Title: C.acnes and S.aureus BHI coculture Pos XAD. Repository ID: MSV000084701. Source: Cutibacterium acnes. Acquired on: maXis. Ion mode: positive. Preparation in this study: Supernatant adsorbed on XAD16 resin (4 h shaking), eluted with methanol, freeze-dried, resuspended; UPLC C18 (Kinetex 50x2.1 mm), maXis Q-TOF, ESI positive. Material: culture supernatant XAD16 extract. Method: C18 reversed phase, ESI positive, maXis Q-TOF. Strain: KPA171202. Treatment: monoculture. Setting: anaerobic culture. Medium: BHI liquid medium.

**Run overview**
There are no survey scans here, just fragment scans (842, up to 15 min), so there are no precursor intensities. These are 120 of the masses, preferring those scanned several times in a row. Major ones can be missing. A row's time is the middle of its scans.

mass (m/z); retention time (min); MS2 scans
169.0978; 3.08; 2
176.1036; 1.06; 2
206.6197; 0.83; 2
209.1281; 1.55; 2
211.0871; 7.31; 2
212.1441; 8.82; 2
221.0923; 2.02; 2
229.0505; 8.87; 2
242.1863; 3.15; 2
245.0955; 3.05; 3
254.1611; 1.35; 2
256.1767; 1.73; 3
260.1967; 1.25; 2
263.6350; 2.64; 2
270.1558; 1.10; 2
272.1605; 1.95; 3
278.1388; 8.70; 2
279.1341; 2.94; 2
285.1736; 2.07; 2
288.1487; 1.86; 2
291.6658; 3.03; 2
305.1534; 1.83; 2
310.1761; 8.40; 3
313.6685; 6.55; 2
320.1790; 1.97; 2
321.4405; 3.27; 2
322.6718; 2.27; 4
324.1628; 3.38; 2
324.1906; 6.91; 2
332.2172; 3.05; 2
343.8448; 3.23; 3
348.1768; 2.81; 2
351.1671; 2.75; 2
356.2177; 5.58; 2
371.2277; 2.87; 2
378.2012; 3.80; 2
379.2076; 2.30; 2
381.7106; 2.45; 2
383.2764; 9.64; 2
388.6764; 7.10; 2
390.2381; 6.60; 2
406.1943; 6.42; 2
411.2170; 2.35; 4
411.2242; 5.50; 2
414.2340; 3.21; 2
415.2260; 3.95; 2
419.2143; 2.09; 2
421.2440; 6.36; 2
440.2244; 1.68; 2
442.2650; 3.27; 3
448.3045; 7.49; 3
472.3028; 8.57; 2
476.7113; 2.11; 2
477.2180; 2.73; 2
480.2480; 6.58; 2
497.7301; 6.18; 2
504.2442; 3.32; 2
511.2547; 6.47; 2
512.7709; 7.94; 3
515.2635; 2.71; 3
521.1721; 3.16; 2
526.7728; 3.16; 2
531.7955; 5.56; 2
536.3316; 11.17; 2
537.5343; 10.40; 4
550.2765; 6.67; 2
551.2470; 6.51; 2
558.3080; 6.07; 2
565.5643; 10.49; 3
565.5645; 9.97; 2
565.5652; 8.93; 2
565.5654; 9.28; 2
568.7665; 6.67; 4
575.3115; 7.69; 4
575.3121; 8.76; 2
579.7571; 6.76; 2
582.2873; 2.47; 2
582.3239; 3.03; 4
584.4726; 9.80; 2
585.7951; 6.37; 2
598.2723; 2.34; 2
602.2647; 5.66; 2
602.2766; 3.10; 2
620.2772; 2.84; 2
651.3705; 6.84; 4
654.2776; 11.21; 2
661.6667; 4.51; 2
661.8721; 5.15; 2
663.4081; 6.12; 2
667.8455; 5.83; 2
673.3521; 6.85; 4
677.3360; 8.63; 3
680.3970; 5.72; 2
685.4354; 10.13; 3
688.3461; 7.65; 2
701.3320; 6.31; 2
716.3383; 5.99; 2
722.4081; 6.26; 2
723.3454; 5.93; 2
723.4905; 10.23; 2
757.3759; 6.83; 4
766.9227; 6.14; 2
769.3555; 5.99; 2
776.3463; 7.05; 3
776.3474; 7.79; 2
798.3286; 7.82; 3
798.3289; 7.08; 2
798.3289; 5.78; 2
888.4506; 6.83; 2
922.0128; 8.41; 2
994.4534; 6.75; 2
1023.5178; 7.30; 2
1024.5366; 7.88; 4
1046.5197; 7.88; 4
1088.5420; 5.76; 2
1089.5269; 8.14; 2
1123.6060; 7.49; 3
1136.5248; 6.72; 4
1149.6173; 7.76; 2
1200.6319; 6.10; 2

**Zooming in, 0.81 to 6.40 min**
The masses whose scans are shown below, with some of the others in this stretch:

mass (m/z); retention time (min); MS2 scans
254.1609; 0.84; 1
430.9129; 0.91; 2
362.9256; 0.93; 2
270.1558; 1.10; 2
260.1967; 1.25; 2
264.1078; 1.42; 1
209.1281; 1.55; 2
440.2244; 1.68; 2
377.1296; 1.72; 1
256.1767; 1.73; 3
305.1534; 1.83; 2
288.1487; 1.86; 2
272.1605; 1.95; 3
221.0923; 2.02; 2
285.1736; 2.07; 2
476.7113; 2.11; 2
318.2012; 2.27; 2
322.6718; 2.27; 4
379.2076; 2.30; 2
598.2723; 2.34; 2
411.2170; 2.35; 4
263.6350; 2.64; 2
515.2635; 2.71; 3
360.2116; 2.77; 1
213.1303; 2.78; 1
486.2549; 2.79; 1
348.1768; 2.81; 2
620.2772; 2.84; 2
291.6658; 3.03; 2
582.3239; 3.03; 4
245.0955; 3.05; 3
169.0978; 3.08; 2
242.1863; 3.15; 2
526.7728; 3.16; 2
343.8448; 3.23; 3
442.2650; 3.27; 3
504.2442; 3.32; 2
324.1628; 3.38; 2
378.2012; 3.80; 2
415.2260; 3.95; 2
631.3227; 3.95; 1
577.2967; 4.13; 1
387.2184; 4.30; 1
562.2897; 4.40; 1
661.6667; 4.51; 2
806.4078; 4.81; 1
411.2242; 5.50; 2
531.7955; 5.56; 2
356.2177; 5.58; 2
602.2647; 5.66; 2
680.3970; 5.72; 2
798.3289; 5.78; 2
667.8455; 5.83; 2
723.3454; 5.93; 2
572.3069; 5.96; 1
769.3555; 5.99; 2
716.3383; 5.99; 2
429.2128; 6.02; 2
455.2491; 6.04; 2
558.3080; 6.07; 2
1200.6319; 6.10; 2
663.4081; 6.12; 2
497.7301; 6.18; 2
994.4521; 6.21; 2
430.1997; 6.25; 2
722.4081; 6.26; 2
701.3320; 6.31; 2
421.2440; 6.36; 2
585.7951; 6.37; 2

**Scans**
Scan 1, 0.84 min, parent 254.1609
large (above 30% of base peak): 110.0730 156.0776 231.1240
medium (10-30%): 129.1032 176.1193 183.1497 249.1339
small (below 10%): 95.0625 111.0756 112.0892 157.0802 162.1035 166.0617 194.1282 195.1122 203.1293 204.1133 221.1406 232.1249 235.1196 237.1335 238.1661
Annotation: Ion formula probably C11H20N5O2+. This spectrum alone may not be enough to confirm it.
Candidates for C11H19N5O2 [M+H]+, with the chance of each:
- Verpacamide A, NC(N)=NCCCC1NC(=O)C2CCCN2C1=O 0.33
- not listed 0.67
Fragment ions:
- 129.1032 C6H13N2O+
- 156.0776 C6H10N3O2+
- 176.1193 C10H14N3+
- 183.1497 C10H19N2O+

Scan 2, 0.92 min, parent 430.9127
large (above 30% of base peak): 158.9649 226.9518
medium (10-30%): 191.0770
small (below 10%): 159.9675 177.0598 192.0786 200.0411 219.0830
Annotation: Likely salt cluster ion.

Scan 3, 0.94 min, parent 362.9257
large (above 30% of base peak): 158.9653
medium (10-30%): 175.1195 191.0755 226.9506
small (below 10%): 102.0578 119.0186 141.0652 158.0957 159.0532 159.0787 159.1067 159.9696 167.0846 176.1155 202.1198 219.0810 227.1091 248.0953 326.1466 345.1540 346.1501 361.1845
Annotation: Likely salt cluster ion.

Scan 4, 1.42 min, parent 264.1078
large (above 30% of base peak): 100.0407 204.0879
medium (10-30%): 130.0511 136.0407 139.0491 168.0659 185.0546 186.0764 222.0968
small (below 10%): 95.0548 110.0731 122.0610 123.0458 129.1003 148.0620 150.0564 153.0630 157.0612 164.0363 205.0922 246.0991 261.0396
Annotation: Ion formula probably C10H18NO7+.
Fragment ions:
- 100.0407 C4H6NO2+
- 122.0610 C7H8NO+
- 130.0511 C5H8NO3+
- 136.0407 C7H6NO2+
- 148.0620 C5H10NO4+
- 150.0564 C8H8NO2+
- 168.0659 C8H10NO3+
- 186.0764 C8H12NO4+
- 204.0879 C8H14NO5+
- 222.0968 C8H16NO6+
- 246.0991 C10H16NO6+

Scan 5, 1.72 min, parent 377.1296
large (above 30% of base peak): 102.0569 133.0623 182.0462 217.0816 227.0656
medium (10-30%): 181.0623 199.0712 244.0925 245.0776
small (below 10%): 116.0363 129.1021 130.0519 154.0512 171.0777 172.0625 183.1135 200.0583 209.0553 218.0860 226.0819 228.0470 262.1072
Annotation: [M+H]+ of C13H20N4O9; a weak lead is Asp-Glu-Asn, NC(=O)CC(NC(=O)C(CCC(=O)O)NC(=O)C(N)CC(=O)O)C(=O)O or something close to it.
Fragment ions:
- 129.1021 C6H13N2O+
- 133.0623 C4H9N2O3+
- 154.0512 C7H8NO3+
- 171.0777 C7H11N2O3+
- 181.0623 C8H9N2O3+
- 182.0462 C8H8NO4+
- 183.1135 C9H15N2O2+
- 199.0712 C8H11N2O4+
- 209.0553 C9H9N2O4+
- 217.0816 C8H13N2O5+
- 227.0656 C9H11N2O5+
- 228.0470 C4H10N3O8+
- 244.0925 C9H14N3O5+
- 245.0776 C9H13N2O6+

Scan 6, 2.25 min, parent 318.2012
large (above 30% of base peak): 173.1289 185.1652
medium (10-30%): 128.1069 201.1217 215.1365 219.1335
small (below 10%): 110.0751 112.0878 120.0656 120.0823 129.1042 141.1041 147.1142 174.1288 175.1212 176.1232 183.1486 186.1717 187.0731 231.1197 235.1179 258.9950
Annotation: Ion C14H28N3O5+, likely [M+H]+ of C14H27N3O5; structure open.
Fragment ions:
- 112.0878 C5H10N3+
- 120.0656 C4H10NO3+
- 120.0823 C8H10N+
- 128.1069 C7H14NO+
- 147.1142 C6H15N2O2+
- 173.1289 C8H17N2O2+
- 174.1288 C12H16N+
- 183.1486 C10H19N2O+
- 185.1652 C10H21N2O+
- 187.0731 C7H11N2O4+
- 219.1335 C9H19N2O4+

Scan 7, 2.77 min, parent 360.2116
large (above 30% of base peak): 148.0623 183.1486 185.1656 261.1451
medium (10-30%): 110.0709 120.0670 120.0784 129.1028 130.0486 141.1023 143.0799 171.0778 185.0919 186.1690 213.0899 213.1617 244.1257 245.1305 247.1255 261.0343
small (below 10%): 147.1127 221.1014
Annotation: Ion C16H30N3O6+, likely [M+H]+ of C16H29N3O6; structure open.
Fragment ions:
- 110.0709 C5H8N3+
- 120.0670 C4H10NO3+
- 129.1028 C6H13N2O+
- 141.1023 C7H13N2O+
- 147.1127 C6H15N2O2+
- 171.0778 C7H11N2O3+
- 183.1486 C10H19N2O+
- 185.0919 C8H13N2O3+
- 185.1656 C10H21N2O+
- 213.1617 C11H21N2O2+
- 245.1305 C14H17N2O2+
- 261.1451 C11H21N2O5+

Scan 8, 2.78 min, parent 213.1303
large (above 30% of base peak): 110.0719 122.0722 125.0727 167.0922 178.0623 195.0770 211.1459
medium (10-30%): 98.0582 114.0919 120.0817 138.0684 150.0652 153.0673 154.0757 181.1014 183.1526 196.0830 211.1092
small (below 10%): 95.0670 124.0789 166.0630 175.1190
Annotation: No confident formula. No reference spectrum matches.

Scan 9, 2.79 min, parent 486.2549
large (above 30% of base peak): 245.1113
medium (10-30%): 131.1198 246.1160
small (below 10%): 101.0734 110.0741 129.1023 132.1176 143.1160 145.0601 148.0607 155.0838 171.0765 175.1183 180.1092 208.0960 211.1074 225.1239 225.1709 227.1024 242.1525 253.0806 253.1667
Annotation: Composition C21H36N5O8+; not identified further. A better scan would help confirm this.
Fragment ions:
- 129.1023 C6H13N2O+
- 225.1239 C11H17N2O3+
- 225.1709 C11H21N4O+
- 245.1113 C5H17N4O7+

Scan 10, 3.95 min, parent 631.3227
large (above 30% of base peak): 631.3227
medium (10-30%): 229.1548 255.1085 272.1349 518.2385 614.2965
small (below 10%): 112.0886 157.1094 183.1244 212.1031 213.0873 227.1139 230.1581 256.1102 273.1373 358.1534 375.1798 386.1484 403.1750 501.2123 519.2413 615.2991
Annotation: Ion C26H47N8O8S+, likely [M+H]+ of C26H46N8O8S; structure open. Class: Polypeptides.
Candidates for C26H46N8O8S [M+H]+, with the chance of each:
- CCC(C)C(NC(=O)C1CCCN1C(=O)C(CCSC)NC(=O)C(CC(=O)O)NC(=O)C(N)CCCNC(=N)N)C(=O)O (in silico) 0.11
- not listed 0.89
Fragment ions:
- 157.1094 C6H13N4O+
- 183.1244 C8H15N4O+
- 212.1031 C9H14N3O3+
- 229.1548 C11H21N2O3+
- 501.2123 C20H33N6O7S+
- 518.2385 C20H36N7O7S+
- 614.2965 C26H44N7O8S+
- 631.3227 precursor

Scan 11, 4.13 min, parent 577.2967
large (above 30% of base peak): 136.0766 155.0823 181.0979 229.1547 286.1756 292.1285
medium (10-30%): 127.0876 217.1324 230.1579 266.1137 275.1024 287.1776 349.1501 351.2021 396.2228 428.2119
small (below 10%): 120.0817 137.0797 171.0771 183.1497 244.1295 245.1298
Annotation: Ion C27H41N6O8+, likely [M+H]+ of C27H40N6O8; structure open. Class: Polypeptides.
Fragment ions:
- 120.0817 C8H10N+
- 127.0876 C6H11N2O+
- 136.0766 C8H10NO+
- 155.0823 C7H11N2O2+
- 171.0771 C7H11N2O3+
- 181.0979 C9H13N2O2+
- 183.1497 C10H19N2O+
- 229.1547 C11H21N2O3+
- 244.1295 C10H18N3O4+
- 245.1298 C14H17N2O2+
- 266.1137 C12H16N3O4+
- 275.1024 C14H15N2O4+
- 428.2119 C25H26N5O2+

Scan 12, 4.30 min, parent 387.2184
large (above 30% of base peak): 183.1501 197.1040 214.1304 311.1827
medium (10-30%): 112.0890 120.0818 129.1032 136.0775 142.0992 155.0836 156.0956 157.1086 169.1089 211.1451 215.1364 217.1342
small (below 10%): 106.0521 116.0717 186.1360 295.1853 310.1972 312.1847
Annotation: By mass alone: 129.1032 C6H13N2O+, 120.0818 C8H10N+, 116.0717 C5H10NO2+. No confident formula. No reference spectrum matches.

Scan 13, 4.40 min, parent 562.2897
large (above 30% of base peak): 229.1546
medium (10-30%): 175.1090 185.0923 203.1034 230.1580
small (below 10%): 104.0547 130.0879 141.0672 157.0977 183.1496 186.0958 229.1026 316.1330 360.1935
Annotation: Ion C24H44N5O8S+, likely [M+H]+ of C24H43N5O8S; structure open.
Fragment ions:
- 175.1090 C7H15N2O3+
- 185.0923 C8H13N2O3+
- 203.1034 C8H15N2O4+
- 229.1546 C11H21N2O3+
- 360.1935 C11H30N5O6S+

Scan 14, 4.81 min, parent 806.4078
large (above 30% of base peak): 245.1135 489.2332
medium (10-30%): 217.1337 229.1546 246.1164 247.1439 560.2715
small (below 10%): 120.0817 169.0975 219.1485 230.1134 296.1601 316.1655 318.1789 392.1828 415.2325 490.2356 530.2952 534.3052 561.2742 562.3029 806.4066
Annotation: [M+H]+ of C41H55N7O10; a weak lead is CC(NC(=O)C(NC(=O)C(N)Cc1ccccc1)C(C)C)C(=O)N1CCCC1C(=O)NC(Cc1ccccc1)C(=O)N1CCCC1C(=O)NC(CCC(=O)O)C(=O)O or something close to it. Class: Carboxylic acids and derivatives.
Fragment ions:
- 120.0817 C8H10N+
- 169.0975 C8H13N2O2+
- 217.1337 C13H17N2O+
- 229.1546 C11H21N2O3+
- 247.1439 C14H19N2O2+
- 316.1655 C17H22N3O3+
- 318.1789 C12H24N5O5+
- 806.4066 precursor

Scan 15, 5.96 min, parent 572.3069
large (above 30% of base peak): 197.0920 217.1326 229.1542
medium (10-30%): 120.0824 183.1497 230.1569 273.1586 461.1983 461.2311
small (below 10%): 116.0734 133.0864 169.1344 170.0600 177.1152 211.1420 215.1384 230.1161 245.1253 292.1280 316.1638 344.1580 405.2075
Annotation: Ion C29H42N5O7+, likely [M+H]+ of C29H41N5O7; structure open.
Fragment ions:
- 169.1344 C9H17N2O+
- 170.0600 C11H8NO+
- 183.1497 C10H19N2O+
- 197.0920 C9H13N2O3+
- 211.1420 C6H19N4O4+
- 245.1253 C9H17N4O4+
- 344.1580 C13H22N5O6+
- 405.2075 C26H29O4+
- 461.1983 C26H27N3O5+•
- 461.2311 C24H33N2O7+

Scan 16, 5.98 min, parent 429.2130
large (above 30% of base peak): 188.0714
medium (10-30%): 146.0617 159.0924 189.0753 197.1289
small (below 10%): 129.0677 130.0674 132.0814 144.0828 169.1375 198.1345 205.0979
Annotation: Ion C22H29N4O5+, likely [M+H]+ of C22H28N4O5; structure open.
Fragment ions:
- 146.0617 C9H8NO+
- 159.0924 C10H11N2+
- 188.0714 C11H10NO2+
- 197.1289 C10H17N2O2+
- 205.0979 C11H13N2O2+

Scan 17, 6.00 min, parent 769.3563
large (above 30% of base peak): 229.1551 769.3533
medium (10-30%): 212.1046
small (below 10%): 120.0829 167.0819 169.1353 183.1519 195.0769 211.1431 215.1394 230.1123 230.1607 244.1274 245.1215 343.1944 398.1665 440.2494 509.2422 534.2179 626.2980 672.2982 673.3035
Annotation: Ion formula probably C39H50N6NaO9+. Another ion of the same compound would help confirm this.
Fragment ions:
- 167.0819 C8H11N2O2+
- 169.1353 C9H17N2O+
- 195.0769 C9H11N2O3+
- 211.1431 C9H20N2NaO2+
- 215.1394 C10H19N2O3+
- 229.1551 C11H21N2O3+
- 230.1123 C7H17N3NaO4+
- 769.3533 precursor

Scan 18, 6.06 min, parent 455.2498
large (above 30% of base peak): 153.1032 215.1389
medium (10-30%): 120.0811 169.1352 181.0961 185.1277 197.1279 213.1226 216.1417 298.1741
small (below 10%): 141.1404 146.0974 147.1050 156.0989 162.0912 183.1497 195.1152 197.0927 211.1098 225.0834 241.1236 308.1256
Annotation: Ion formula probably C21H35N4O7+.
Fragment ions:
- 120.0811 C8H10N+
- 146.0974 C10H12N+
- 153.1032 C8H13N2O+
- 162.0912 C10H12NO+
- 169.1352 C9H17N2O+
- 183.1497 C10H19N2O+
- 185.1277 C9H17N2O2+
- 197.0927 C9H13N2O3+
- 197.1279 C10H17N2O2+
- 211.1098 C10H15N2O3+
- 213.1226 C10H17N2O3+
- 215.1389 C10H19N2O3+
- 225.0834 C5H13N4O6+
- 241.1236 C16H17O2+
- 308.1256 C14H18N3O5+

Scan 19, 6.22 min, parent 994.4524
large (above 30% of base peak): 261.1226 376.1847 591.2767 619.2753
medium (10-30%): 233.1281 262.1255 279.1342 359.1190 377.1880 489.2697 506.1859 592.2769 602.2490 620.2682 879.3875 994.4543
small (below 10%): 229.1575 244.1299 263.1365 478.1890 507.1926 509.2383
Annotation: Ion formula probably C47H64N9O15+.

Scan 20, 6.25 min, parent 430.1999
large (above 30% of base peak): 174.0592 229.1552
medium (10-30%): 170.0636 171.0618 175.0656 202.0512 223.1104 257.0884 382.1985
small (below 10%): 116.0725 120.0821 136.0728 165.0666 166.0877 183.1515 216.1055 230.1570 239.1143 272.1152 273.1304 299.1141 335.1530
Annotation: Ion formula probably C19H32N3O6S+. Class: Carboxylic acids and derivatives. A better scan would help confirm this.
Fragment ions:
- 120.0821 C8H10N+
- 136.0728 C3H10N3O3+
- 165.0666 C8H9N2O2+
- 166.0877 C9H12NO2+
- 170.0636 C8H12NOS+
- 171.0618 C3H11N2O6+
- 174.0592 C7H12NO2S+
- 216.1055 C10H18NO2S+
- 223.1104 C8H19N2O3S+
- 229.1552 C11H21N2O3+
- 257.0884 C11H15NO6+•
- 273.1304 C17H21OS+
- 335.1530 C15H27O6S+
- 382.1985 C18H28N3O6+

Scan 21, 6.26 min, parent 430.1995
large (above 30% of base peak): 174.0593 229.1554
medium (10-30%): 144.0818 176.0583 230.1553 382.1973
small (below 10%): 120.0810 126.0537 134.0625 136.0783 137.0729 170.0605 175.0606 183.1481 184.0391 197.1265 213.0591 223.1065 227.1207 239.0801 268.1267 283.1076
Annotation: Ion formula probably C19H32N3O6S+. Class: Carboxylic acids and derivatives.
Fragment ions:
- 120.0810 C8H10N+
- 144.0818 C10H10N+
- 174.0593 C7H12NO2S+
- 176.0583 C9H8N2O2+•
- 213.0591 C10H13O3S+
- 227.1207 C11H19N2OS+
- 229.1554 C11H21N2O3+
- 230.1553 C15H20NO+
- 283.1076 C16H15N2O3+
- 382.1973 C18H28N3O6+

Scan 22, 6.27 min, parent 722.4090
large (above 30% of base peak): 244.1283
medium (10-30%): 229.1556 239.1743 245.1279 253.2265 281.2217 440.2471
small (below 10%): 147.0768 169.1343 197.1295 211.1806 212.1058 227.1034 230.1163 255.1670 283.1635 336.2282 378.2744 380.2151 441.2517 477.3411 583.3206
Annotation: Ion C34H56N7O10+, likely [M+H]+ of C34H55N7O10; structure open.
Fragment ions:
- 147.0768 C5H11N2O3+
- 169.1343 C9H17N2O+
- 197.1295 C10H17N2O2+
- 211.1806 C12H23N2O+
- 229.1556 C11H21N2O3+
- 230.1163 C10H12N7+
- 239.1743 C11H21N5O+•
- 336.2282 C18H30N3O3+

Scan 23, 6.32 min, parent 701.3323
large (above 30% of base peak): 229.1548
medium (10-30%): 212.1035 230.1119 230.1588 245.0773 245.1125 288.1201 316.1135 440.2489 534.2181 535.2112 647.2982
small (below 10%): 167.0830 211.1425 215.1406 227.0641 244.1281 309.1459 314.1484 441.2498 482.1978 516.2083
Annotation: Tentative formulas, best first: C40H44F3N4O4+ 0.48. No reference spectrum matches.

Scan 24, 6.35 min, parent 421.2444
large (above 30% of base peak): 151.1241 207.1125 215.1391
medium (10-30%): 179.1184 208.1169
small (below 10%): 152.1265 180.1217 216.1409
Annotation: Ion C21H33N4O5+, likely [M+H]+ of C21H32N4O5; structure open. Class: Carboxylic acids and derivatives.
Fragment ions:
- 151.1241 C9H15N2+
- 179.1184 C10H15N2O+
- 207.1125 C11H15N2O2+
- 215.1391 C10H19N2O3+

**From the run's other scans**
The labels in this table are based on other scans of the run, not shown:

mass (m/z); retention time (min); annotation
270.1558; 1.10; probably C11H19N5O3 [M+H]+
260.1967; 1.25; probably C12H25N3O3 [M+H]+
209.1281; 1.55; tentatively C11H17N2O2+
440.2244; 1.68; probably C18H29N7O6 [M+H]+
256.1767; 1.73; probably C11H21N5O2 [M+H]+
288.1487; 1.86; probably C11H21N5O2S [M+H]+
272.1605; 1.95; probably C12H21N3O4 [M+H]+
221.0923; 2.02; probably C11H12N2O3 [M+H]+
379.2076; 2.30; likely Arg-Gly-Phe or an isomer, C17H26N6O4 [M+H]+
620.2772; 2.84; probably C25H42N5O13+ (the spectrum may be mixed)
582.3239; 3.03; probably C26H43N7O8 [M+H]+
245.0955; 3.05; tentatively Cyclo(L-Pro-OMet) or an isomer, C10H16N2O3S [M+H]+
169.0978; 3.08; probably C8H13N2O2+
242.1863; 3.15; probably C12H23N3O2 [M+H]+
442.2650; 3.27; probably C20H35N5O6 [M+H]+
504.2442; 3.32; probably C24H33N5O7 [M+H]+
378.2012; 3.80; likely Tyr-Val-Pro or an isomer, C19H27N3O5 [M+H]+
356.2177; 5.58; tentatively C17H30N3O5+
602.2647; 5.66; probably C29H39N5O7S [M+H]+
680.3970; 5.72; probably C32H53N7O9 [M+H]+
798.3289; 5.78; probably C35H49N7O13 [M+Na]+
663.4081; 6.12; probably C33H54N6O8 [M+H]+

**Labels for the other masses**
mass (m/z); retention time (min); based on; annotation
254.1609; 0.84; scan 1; tentatively C11H20N5O2+
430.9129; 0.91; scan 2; probably a salt cluster ion
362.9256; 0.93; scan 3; probably a salt cluster ion
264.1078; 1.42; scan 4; tentatively C10H18NO7+
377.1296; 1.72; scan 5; tentatively Asp-Glu-Asn or an isomer, C13H20N4O9 [M+H]+
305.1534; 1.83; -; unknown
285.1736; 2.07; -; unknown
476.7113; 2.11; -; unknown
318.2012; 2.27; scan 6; probably C14H27N3O5 [M+H]+
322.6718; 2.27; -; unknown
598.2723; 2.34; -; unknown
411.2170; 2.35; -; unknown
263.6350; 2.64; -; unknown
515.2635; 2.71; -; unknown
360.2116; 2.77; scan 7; probably C16H29N3O6 [M+H]+
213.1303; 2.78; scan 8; unknown
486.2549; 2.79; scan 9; probably C21H36N5O8+
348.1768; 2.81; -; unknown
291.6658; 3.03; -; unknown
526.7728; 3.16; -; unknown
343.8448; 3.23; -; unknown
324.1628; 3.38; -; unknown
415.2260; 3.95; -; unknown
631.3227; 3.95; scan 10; probably C26H46N8O8S [M+H]+
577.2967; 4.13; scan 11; probably C27H40N6O8 [M+H]+
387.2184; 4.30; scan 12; unknown
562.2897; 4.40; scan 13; probably C24H43N5O8S [M+H]+
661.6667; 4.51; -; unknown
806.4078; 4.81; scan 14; tentatively CC(NC(=O)C(NC(=O)C(N)Cc1ccccc1)C(C)C)C(=O)N1CCCC1C(=O)NC(Cc1ccccc1)C(=O)N1CCCC1C(=O)NC(CCC(=O)O)C(=O)O or an isomer, C41H55N7O10 [M+H]+
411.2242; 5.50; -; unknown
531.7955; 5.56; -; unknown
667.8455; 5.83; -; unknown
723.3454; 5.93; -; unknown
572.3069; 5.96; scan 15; probably C29H41N5O7 [M+H]+
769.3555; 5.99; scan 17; tentatively C39H50N6NaO9+
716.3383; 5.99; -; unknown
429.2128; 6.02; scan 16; probably C22H28N4O5 [M+H]+
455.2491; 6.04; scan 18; tentatively C21H35N4O7+
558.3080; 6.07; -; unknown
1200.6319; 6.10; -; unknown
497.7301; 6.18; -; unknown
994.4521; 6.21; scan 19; tentatively C47H64N9O15+
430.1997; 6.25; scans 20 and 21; tentatively C19H32N3O6S+
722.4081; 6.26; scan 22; probably C34H55N7O10 [M+H]+
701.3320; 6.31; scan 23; unknown
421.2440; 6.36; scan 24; probably C21H32N4O5 [M+H]+
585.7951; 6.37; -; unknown